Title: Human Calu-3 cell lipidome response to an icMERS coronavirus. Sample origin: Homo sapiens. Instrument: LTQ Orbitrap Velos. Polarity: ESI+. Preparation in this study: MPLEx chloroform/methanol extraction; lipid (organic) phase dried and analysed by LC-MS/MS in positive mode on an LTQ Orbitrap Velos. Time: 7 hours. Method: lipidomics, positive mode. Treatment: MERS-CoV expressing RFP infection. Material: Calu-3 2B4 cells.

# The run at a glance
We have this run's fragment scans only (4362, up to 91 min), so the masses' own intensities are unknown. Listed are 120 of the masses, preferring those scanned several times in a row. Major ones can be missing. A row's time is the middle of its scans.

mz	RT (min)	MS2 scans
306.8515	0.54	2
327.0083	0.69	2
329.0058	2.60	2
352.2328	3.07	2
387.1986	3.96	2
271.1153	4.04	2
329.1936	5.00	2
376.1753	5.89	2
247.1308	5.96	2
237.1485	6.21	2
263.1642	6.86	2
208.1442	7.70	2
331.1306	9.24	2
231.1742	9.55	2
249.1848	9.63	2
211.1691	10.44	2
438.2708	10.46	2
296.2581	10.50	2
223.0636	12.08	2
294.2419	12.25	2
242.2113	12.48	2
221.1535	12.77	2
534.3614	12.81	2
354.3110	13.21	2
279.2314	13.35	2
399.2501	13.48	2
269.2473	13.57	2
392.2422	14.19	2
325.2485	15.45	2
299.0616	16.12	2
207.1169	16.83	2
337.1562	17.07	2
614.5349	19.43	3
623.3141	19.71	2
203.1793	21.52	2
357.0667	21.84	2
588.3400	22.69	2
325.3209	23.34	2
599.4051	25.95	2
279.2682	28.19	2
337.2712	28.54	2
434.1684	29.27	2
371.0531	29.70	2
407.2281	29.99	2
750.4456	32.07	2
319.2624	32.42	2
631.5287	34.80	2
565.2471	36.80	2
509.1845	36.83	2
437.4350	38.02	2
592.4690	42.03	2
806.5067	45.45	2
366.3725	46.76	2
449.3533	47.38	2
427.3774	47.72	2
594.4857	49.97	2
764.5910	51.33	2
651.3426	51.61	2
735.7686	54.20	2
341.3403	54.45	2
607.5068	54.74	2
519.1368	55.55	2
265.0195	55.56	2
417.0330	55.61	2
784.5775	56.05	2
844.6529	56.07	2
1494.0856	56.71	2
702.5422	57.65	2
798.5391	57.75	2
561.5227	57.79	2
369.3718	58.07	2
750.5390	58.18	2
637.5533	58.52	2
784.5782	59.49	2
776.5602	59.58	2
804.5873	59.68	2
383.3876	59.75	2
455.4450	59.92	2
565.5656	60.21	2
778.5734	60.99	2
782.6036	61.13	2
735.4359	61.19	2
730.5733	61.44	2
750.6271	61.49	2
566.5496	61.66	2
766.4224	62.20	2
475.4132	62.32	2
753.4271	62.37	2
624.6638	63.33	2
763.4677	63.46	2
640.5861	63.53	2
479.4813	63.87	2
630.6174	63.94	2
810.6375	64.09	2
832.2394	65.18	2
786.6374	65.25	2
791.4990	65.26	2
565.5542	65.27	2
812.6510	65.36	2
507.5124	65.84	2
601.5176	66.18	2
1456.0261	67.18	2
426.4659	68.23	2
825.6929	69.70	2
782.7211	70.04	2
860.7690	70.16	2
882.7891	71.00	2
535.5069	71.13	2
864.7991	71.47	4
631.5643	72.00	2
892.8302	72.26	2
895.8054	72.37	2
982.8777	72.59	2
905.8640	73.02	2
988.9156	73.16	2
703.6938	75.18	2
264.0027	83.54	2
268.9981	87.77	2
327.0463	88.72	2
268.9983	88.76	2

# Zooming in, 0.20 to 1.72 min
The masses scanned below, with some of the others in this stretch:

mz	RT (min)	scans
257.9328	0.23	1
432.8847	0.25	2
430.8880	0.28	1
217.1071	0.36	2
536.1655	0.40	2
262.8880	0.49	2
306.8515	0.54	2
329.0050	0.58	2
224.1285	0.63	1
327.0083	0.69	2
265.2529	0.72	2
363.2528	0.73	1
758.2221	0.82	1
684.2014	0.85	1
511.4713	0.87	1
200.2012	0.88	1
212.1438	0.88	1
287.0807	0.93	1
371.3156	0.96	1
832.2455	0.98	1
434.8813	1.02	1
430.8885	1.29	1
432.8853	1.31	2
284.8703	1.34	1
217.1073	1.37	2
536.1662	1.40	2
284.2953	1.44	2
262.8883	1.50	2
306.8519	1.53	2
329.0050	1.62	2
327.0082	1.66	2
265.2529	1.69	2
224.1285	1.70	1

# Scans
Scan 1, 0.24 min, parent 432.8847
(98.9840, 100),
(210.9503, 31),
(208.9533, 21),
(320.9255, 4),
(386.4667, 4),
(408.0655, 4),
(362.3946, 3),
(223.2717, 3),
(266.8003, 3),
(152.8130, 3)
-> Likely inorganic or metal-containing ion.

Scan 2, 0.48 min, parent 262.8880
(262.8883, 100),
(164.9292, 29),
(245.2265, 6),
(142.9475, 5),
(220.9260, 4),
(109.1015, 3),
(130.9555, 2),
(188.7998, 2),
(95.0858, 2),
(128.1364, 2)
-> Likely inorganic or metal-containing ion.

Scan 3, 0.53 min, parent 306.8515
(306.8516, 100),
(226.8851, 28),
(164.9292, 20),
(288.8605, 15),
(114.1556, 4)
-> Likely inorganic or metal-containing ion. A better scan would help confirm this.

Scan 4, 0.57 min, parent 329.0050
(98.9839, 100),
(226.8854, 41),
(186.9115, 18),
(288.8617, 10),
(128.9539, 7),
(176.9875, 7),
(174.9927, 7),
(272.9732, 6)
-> Likely inorganic or metal-containing ion.

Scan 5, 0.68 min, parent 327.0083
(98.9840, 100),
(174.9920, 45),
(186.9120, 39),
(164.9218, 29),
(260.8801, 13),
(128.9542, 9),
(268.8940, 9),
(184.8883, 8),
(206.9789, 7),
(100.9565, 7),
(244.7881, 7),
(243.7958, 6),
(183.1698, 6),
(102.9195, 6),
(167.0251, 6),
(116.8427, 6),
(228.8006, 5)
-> Tentative composition C9H19Cl3O4P+.
Candidates for C9H18Cl3O4P [M+H]+, with the chance of each:
Tris(1-chloro-2-propyl)phosphate, CC(CCl)OP(=O)(OC(C)CCl)OC(C)CCl 20%
not listed 80%

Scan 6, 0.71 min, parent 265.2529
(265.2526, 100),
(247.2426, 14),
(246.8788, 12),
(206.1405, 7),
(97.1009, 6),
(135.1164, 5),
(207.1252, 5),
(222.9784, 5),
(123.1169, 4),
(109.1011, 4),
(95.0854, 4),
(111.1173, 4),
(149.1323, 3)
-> Likely the lipid FA 18:1 (C18H34O2, [M+H-H2O]+).
Fragment ions:
95.0854 = C7H11+
97.1009 = C7H13+
109.1011 = C8H13+
111.1173 = C8H15+
123.1169 = C9H15+
135.1164 = C10H15+
149.1323 = C11H17+
247.2426 = C18H31+ (loss of H2O)
265.2526 = C18H33O+ precursor

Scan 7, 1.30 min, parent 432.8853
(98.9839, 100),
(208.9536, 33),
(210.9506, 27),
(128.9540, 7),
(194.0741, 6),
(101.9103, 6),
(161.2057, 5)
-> Likely inorganic or metal-containing ion.

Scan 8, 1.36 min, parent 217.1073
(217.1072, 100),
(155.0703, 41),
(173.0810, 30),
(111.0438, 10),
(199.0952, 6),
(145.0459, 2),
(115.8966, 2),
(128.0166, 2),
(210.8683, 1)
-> Tentative formulas, best first: C10H17O5+ 0.85. The first would be C10H16O5 as [M+H]+. Under C10H17O5+: assigned product ions: 173.0810 C8H13O4+, 155.0703 C8H11O3+, 111.0438 C6H7O2+.

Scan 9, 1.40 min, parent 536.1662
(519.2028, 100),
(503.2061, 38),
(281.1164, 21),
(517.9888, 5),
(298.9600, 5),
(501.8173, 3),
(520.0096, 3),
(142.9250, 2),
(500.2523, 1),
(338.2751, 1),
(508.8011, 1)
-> Likely siloxane background ion. A better scan would help confirm this.

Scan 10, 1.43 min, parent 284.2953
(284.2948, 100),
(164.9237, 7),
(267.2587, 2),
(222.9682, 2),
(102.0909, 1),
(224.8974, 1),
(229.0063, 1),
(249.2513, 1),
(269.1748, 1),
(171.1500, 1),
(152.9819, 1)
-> Tentative composition C18H38NO+.

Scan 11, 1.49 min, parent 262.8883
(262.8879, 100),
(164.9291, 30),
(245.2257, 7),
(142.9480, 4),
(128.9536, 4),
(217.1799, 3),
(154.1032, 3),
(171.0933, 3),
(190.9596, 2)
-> Likely inorganic or metal-containing ion.

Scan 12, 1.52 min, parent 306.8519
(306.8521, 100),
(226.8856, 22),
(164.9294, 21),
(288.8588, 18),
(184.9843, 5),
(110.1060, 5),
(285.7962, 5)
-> Likely inorganic or metal-containing ion. A better scan would help confirm this.

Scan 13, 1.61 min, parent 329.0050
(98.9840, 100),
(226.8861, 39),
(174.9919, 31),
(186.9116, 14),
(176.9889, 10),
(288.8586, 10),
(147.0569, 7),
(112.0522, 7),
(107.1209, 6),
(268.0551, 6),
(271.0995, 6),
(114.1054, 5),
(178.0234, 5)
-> Likely inorganic or metal-containing ion.

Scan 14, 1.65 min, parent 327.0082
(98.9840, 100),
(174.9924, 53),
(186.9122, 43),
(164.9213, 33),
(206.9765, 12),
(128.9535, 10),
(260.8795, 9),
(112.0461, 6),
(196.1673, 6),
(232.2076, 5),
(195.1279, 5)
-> Tentative composition C9H19Cl3O4P+.

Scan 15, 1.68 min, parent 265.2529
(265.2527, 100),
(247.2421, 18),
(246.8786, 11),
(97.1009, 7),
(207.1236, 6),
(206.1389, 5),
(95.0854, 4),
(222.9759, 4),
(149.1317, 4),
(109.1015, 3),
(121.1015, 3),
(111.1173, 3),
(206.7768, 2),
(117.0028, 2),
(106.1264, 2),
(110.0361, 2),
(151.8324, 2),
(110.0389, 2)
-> Likely the lipid FA 18:1 (C18H34O2, [M+H-H2O]+).
Fragment ions:
95.0854 = C7H11+
97.1009 = C7H13+
109.1015 = C8H13+
111.1173 = C8H15+
121.1015 = C9H13+
149.1317 = C11H17+
247.2421 = C18H31+ (loss of H2O)
265.2527 = C18H33O+ precursor

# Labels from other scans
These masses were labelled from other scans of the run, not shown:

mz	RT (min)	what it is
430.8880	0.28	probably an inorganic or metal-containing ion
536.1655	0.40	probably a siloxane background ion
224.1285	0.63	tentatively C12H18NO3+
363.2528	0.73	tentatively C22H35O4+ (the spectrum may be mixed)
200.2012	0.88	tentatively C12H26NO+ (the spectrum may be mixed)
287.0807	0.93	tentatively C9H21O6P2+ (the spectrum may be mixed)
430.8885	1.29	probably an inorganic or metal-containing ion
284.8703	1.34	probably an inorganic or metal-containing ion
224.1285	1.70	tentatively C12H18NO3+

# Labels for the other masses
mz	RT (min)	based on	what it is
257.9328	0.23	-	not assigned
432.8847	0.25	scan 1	probably an inorganic or metal-containing ion
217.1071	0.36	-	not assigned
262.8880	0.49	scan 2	probably an inorganic or metal-containing ion
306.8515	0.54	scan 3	probably an inorganic or metal-containing ion
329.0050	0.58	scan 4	probably an inorganic or metal-containing ion
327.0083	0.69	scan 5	tentatively C9H19Cl3O4P+
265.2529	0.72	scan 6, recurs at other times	likely FA 18:1, C18H34O2 [M+H-H2O]+ (perhaps background, or a peak's tail)
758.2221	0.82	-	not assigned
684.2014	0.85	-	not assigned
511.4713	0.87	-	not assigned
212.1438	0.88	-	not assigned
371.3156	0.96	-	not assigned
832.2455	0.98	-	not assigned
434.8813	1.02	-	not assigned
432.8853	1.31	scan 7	probably an inorganic or metal-containing ion
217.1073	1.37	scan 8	not assigned
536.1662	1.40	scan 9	probably a siloxane background ion
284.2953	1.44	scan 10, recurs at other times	tentatively C18H38NO+ (perhaps background, or a peak's tail)
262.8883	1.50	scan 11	probably an inorganic or metal-containing ion
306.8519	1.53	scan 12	probably an inorganic or metal-containing ion
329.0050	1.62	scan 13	probably an inorganic or metal-containing ion
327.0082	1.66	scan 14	tentatively C9H19Cl3O4P+
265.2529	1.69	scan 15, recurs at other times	likely FA 18:1, C18H34O2 [M+H-H2O]+ (perhaps background, or a peak's tail)